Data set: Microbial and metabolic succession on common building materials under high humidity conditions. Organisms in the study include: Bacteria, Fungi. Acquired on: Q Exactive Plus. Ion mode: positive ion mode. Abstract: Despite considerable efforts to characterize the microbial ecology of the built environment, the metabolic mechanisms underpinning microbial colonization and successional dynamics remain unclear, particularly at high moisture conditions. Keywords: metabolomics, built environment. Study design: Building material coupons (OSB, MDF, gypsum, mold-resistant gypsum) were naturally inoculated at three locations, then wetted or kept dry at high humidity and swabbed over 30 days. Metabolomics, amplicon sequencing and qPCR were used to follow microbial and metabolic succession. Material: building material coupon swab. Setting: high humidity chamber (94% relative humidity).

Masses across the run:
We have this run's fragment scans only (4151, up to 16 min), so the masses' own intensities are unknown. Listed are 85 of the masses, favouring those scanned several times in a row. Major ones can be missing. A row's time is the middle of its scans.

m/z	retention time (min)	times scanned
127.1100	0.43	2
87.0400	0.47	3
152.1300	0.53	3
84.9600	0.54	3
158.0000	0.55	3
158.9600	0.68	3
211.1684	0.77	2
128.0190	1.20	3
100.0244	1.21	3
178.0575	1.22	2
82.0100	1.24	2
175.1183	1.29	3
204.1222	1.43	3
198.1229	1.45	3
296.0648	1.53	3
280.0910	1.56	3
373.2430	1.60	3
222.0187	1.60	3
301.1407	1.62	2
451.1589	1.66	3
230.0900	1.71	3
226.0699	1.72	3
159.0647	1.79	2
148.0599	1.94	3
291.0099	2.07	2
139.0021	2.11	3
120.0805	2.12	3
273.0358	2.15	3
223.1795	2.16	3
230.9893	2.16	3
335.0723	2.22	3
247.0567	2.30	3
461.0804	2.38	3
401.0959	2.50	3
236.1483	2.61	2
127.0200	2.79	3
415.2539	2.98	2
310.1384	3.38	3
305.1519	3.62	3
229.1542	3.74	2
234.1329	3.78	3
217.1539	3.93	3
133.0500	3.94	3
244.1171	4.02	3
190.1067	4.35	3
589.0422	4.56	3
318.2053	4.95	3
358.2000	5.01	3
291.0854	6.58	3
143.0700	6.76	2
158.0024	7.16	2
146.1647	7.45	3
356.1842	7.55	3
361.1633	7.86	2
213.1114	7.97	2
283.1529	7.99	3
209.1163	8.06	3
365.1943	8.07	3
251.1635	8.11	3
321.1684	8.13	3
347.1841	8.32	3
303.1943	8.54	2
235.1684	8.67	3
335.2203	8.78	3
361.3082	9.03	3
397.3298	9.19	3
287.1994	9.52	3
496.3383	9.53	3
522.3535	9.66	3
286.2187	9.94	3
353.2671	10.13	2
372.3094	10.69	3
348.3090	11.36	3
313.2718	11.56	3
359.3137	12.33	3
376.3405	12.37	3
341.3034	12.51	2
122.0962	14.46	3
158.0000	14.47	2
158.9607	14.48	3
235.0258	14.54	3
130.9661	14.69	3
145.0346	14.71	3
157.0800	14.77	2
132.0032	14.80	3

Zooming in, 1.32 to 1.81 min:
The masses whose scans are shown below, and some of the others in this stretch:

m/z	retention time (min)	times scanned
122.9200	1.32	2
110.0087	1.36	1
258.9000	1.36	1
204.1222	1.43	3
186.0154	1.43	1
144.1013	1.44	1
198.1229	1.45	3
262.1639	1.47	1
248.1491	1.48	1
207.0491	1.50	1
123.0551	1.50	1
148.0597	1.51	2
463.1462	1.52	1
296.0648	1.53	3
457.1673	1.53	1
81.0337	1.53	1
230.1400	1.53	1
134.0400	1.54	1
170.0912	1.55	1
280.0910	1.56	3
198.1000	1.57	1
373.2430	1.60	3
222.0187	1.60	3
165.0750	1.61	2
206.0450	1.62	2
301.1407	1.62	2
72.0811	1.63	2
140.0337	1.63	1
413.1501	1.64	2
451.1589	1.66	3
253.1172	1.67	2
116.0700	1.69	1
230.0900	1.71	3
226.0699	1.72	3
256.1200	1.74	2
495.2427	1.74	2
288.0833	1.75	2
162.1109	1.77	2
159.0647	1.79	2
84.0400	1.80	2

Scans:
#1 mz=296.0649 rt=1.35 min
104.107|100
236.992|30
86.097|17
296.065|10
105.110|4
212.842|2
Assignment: [M+K]+ of C8H20NO6P, probably Glycero-3-phosphocholine, C[N+](C)(C)CCOP(=O)([O-])OCC(O)CO. Class: Glycerophospholipids.
Assigned peaks:
  86.097 C5H12N+
  104.107 C5H14NO+ choline
  236.992 C5H11KO6P+
  296.065 precursor
Candidates for C8H20NO6P [M+K]+, with the chance of each:
  Glycero-3-phosphocholine, C[N+](C)(C)CCOP(=O)([O-])OCC(O)CO, p=0.87
  none of these, p=0.13

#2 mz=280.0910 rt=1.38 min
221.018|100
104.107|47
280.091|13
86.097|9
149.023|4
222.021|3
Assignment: Elutes with scan 1, and the two masses fit one molecule, C8H20NO6P, as [M+K]+ there and [M+Na]+ here. Best structure, with high confidence: Glycero-3-phosphocholine, C[N+](C)(C)CCOP(=O)([O-])OCC(O)CO (C8H20NO6P, [M+Na]+). Class: Glycerophospholipids.
Assigned peaks:
  86.097 C5H12N+
  104.107 C5H14NO+ choline
  221.018 C5H11NaO6P+
  280.091 precursor
Candidates for C8H20NO6P [M+Na]+, with the chance of each:
  Glycero-3-phosphocholine, C[N+](C)(C)CCOP(=O)([O-])OCC(O)CO, p=0.98
  none of these, p=0.02

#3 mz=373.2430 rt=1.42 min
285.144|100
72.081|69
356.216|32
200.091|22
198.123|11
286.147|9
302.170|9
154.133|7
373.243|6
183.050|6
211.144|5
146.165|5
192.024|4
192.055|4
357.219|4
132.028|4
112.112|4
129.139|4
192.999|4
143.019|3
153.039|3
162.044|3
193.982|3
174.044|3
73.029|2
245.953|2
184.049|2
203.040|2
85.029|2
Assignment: Ion C17H33N4O5+, likely [M+H]+ of C17H32N4O5; structure open. Class: Carboxylic acids and derivatives.
Assigned peaks:
  72.081 C4H10N+
  132.028 C4H6NO4+
  146.165 C7H20N3+
  154.133 C8H16N3+
  198.123 C9H16N3O2+
  200.091 C9H14NO4+
  211.144 C11H19N2O2+
  285.144 C13H21N2O5+
  302.170 C13H24N3O5+
  356.216 C17H30N3O5+
  373.243 precursor
Candidates for C17H32N4O5 [M+H]+, with the chance of each:
  Kojistatin A, CCC(C)C(NC(=O)C1OC1C(=O)O)C(=O)NCCCCNCCCN, p=0.19
  CC(C)CC(NC(=O)C1OC1C(=O)O)C(=O)N(CCCN)CCCCN, p=0.10
  CCC(C)C(NC(=O)C1OC1C(=O)O)C(=O)NCCCNCCCCN (in silico), p=0.06
  none of these, p=0.65

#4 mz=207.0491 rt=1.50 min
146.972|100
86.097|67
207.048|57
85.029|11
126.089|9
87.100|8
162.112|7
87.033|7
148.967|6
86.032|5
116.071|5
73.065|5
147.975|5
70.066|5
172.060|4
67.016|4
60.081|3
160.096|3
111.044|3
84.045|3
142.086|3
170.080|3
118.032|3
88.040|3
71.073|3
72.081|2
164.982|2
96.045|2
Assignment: [M+Na]+ of C5H13NO4S, probably choline sulfate, C[N+](C)(C)CCOS(=O)(=O)[O-]. Class: Organic sulfuric acids and derivatives. What was isolated is the M+1 isotope of that ion.

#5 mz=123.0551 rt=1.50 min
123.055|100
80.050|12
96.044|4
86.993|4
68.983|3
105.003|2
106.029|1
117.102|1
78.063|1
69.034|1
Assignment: [M+H]+ of C6H6N2O, probably Nicotinamide, NC(=O)c1cccnc1. Class: Pyridines and derivatives.
Assigned peaks:
  69.034 C4H5O+
  80.050 C5H6N+
  96.044 C5H6NO+
  106.029 C6H4NO+
  123.055 precursor
Candidates for C6H6N2O [M+H]+, with the chance of each:
  Nicotinamide, NC(=O)c1cccnc1, p=0.82
  none of these, p=0.18

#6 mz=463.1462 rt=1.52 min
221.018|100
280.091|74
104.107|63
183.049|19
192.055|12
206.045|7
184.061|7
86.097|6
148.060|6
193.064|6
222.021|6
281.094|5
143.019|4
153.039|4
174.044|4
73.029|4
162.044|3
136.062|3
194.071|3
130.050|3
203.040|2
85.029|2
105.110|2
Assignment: Candidate ion formulas, none certain: C18H28N2O10P+ 0.57; C23H24N2NaO7+ 0.22; C20H28KN2O8+ 0.09. If C18H28N2O10P+: assigned product ions: 221.018 C2H10N2O8P+, 206.045 C10H8NO4+, 193.064 C14H9O+, 184.061 C8H10NO4+, 183.049 C5H11O7+, 148.060 C5H10NO4+, 104.107 C5H14NO+, 86.097 C5H12N+. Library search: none.

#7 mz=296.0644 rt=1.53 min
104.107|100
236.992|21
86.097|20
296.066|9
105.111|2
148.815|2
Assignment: Best structure, with high confidence: Glycero-3-phosphocholine, C[N+](C)(C)CCOP(=O)([O-])OCC(O)CO (C8H20NO6P, [M+K]+). Class: Glycerophospholipids.
Assigned peaks:
  86.097 C5H12N+
  104.107 C5H14NO+ choline
  236.992 C5H11KO6P+
  296.066 precursor
Candidates for C8H20NO6P [M+K]+, with the chance of each:
  Glycero-3-phosphocholine, C[N+](C)(C)CCOP(=O)([O-])OCC(O)CO, p=0.95
  none of these, p=0.05

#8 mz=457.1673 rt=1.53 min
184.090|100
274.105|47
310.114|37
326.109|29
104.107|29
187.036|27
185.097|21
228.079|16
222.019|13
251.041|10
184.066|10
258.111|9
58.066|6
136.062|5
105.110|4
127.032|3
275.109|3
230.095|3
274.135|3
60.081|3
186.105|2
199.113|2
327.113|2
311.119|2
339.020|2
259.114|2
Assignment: Tentative composition C18H29N6O4S2+.
Assigned peaks:
  58.066 C3H8N+
  104.107 C5H14NO+
  136.062 C5H6N5+
  184.066 C6H10N5S+
  184.090 C8H14N3S+
  228.079 C9H14N3O2S+
  326.109 C13H20N5OS2+
Candidates for C18H28N6O4S2 [M+H]+, with the chance of each:
  C[N+](C)(C)C(Cc1[nH]cnc1SSc1nc[nH]c1CC(C(=O)[O-])[N+](C)(C)C)C(=O)[O-], p=0.26
  CN(C)C(Cc1ncn(C)c1SSc1c(CC(C(=O)O)N(C)C)ncn1C)C(=O)O, p=0.15
  none of these, p=0.59

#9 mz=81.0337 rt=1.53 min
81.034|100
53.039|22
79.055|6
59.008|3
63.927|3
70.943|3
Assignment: Mass differences fit CO to 53.039. Fragments with one fitting formula: 53.039 C4H5+. Candidate ion formulas, none certain: C5H5O+ 0.45. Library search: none.

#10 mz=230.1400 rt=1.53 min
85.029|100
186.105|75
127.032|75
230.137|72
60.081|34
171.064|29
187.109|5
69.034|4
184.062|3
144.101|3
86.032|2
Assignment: Fragments with one fitting formula: 85.029 C4H5O2+, 60.081 C3H10N+. No confident formula. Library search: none.

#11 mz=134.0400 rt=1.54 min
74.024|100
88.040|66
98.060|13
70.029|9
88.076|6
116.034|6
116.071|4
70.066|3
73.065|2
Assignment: Fragments with one fitting formula: 70.029 C3H4NO+. No confident formula. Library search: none.

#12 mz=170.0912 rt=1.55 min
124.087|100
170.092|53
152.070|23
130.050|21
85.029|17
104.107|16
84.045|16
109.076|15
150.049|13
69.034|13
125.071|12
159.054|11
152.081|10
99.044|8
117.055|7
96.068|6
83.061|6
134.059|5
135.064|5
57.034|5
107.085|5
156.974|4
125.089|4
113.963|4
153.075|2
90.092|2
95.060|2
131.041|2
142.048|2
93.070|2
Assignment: Ion C7H12N3O2+, likely [M+H]+ of C7H11N3O2; structure open. Class: Carboxylic acids and derivatives.
Assigned peaks:
  57.034 C3H5O+
  69.034 C4H5O+
  83.061 C4H7N2+
  84.045 C4H6NO+
  85.029 C4H5O2+
  99.044 C5H7O2+
  109.076 C6H9N2+
  124.087 C6H10N3+
  125.071 C6H9N2O+
  152.081 C7H10N3O+
  170.092 precursor
Candidates for C7H11N3O2 [M+H]+, with the chance of each:
  1-Methyl-L-histidine, Cn1cnc(CC(N)C(=O)O)c1, p=0.10
  N-Methylhistidine, CNC(Cc1cnc[nH]1)C(=O)O, p=0.06
  none of these, p=0.84

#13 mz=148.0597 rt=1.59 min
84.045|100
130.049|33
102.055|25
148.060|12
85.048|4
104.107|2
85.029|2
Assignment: [M+H]+, C5H9NO4, NC(CCC(=O)O)C(=O)O, glutamic acid [level 2]. Belongs to Organic acids and derivatives / Carboxylic acids and derivatives.
Assigned peaks:
  84.045 C4H6NO+
  85.029 C4H5O2+
  102.055 C4H8NO2+
  130.049 C5H8NO3+
  148.060 precursor

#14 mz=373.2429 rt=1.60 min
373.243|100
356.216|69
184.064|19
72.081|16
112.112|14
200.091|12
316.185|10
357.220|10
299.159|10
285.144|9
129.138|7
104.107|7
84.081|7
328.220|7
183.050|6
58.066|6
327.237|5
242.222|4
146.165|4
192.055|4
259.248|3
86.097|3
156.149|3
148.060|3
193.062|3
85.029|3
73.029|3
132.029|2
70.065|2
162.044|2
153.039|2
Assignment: Ion C17H33N4O5+, likely [M+H]+ of C17H32N4O5; structure open. Class: Carboxylic acids and derivatives.
Assigned peaks:
  58.066 C3H8N+
  72.081 C4H10N+
  84.081 C5H10N+
  86.097 C5H12N+
  104.107 C5H14NO+
  112.112 C7H14N+
  129.138 C7H17N2+
  146.165 C7H20N3+
  148.060 C5H10NO4+
  156.149 C8H18N3+
  184.064 C11H8N2O+•
  200.091 C9H14NO4+
  242.222 C13H28N3O+
  285.144 C13H21N2O5+
  299.159 C14H23N2O5+
  316.185 C14H26N3O5+
  356.216 C17H30N3O5+
  373.243 precursor
Candidates for C17H32N4O5 [M+H]+, with the chance of each:
  Kojistatin A, CCC(C)C(NC(=O)C1OC1C(=O)O)C(=O)NCCCCNCCCN, p=0.23
  CC(C)CC(NC(=O)C1OC1C(=O)O)C(=O)N(CCCN)CCCCN, p=0.06
  CC(C)CC(NC(=O)C1OC1C(=O)O)C(=O)NCCCCNCCCN (in silico), p=0.03
  none of these, p=0.68

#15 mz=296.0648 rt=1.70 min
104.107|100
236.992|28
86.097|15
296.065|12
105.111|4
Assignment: Best structure, with high confidence: Glycero-3-phosphocholine, C[N+](C)(C)CCOP(=O)([O-])OCC(O)CO (C8H20NO6P, [M+K]+). Class: Glycerophospholipids.
Assigned peaks:
  86.097 C5H12N+
  104.107 C5H14NO+ choline
  236.992 C5H11KO6P+
  296.065 precursor
Candidates for C8H20NO6P [M+K]+, with the chance of each:
  Glycero-3-phosphocholine, C[N+](C)(C)CCOP(=O)([O-])OCC(O)CO, p=0.95
  none of these, p=0.05

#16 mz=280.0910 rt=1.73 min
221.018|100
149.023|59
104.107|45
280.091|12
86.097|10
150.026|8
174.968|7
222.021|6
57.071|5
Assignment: This mass peaks at the same time as that of scan 1, and the two masses fit one molecule, C8H20NO6P, as [M+K]+ there and [M+Na]+ here. Best structure, with high confidence: Glycero-3-phosphocholine, C[N+](C)(C)CCOP(=O)([O-])OCC(O)CO (C8H20NO6P, [M+Na]+). Class: Glycerophospholipids.
Assigned peaks:
  57.071 C4H9+
  86.097 C5H12N+
  104.107 C5H14NO+ choline
  221.018 C5H11NaO6P+
  280.091 precursor
Candidates for C8H20NO6P [M+Na]+, with the chance of each:
  Glycero-3-phosphocholine, C[N+](C)(C)CCOP(=O)([O-])OCC(O)CO, p=0.91
  beta-glycerylphosphocholine, C[N+](C)(C)CCOP(=O)([O-])OC(CO)CO, p=0.04
  none of these, p=0.05

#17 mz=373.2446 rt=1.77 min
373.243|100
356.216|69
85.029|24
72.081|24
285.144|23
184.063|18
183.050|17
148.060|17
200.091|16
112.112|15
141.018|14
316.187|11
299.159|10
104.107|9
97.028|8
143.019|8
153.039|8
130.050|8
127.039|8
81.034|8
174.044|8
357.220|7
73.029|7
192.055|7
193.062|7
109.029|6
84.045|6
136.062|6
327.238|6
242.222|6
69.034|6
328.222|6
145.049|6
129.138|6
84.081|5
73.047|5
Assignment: Ion C17H33N4O5+, likely [M+H]+ of C17H32N4O5; structure open. Class: Carboxylic acids and derivatives.
Assigned peaks:
  69.034 C4H5O+
  72.081 C4H10N+
  73.029 C3H5O2+
  81.034 C5H5O+
  84.045 C4H6NO+
  84.081 C5H10N+
  85.029 C4H5O2+
  97.028 C5H5O2+
  104.107 C5H14NO+
  109.029 C6H5O2+
  112.112 C7H14N+
  127.039 C6H7O3+
  129.138 C7H17N2+
  130.050 C5H8NO3+
  141.018 C6H5O4+
  145.049 C6H9O4+
  148.060 C5H10NO4+
  184.063 C11H8N2O+•
  200.091 C9H14NO4+
  242.222 C13H28N3O+
  285.144 C13H21N2O5+
  299.159 C14H23N2O5+
  316.187 C14H26N3O5+
  327.238 C16H31N4O3+
  328.222 C16H30N3O4+
  373.243 precursor
Candidates for C17H32N4O5 [M+H]+, with the chance of each:
  Kojistatin A, CCC(C)C(NC(=O)C1OC1C(=O)O)C(=O)NCCCCNCCCN, p=0.23
  CC(C)CC(NC(=O)C1OC1C(=O)O)C(=O)N(CCCN)CCCCN, p=0.06
  CC(C)CC(NC(=O)C1OC1C(=O)O)C(=O)NCCCCNCCCN (in silico), p=0.03
  none of these, p=0.68

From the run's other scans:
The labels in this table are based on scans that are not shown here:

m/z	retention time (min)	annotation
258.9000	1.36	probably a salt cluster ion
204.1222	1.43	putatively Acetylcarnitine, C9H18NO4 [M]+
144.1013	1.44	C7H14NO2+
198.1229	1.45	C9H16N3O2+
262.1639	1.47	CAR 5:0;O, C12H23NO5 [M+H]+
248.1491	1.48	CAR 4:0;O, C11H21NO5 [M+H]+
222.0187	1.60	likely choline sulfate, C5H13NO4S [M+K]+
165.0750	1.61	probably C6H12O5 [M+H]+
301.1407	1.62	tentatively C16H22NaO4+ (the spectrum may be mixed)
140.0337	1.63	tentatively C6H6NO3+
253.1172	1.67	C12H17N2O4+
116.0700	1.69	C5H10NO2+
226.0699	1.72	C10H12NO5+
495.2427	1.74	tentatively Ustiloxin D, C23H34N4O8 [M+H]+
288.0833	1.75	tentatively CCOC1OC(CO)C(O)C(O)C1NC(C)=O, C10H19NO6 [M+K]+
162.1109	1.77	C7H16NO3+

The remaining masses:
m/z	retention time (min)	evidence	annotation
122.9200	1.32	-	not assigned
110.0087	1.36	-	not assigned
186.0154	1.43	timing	probably [M+K]+ of the molecule that gives 148.0597 (putatively glutamic acid)
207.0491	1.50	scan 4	perhaps an isotope peak of C5H13NNaO4S+
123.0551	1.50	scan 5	likely Nicotinamide, C6H6N2O [M+H]+
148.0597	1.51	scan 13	putatively glutamic acid, C5H9NO4 [M+H]+
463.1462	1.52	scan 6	not assigned
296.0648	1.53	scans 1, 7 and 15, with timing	probably [M+K]+ of the molecule that gives 280.0910 (Glycero-3-phosphocholine)
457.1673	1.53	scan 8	tentatively C18H29N6O4S2+
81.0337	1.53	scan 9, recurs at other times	not assigned (perhaps background, or a peak's tail)
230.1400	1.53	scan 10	not assigned
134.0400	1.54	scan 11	not assigned
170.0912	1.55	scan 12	probably C7H11N3O2 [M+H]+
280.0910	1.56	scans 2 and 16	Glycero-3-phosphocholine, C8H20NO6P [M+Na]+
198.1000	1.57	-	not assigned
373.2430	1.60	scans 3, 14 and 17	probably C17H32N4O5 [M+H]+
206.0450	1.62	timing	probably [M+Na]+ of the molecule that gives 222.0187 (likely choline sulfate)
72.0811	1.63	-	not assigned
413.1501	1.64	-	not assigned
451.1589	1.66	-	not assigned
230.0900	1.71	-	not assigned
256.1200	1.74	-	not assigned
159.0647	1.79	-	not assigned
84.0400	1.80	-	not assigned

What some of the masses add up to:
- At 1.51 min, 2 masses probably come from one molecule, putatively glutamic acid (C5H9NO4): 148.0597 [M+H]+ and 186.0154 [M+K]+.
- At 1.56 min, 2 masses probably come from one molecule, Glycero-3-phosphocholine (C8H20NO6P): 280.0910 [M+Na]+ and 296.0648 [M+K]+.
- At 1.60 min, 2 masses probably come from one molecule, likely choline sulfate (C5H13NO4S): 222.0187 [M+K]+ and 206.0450 [M+Na]+.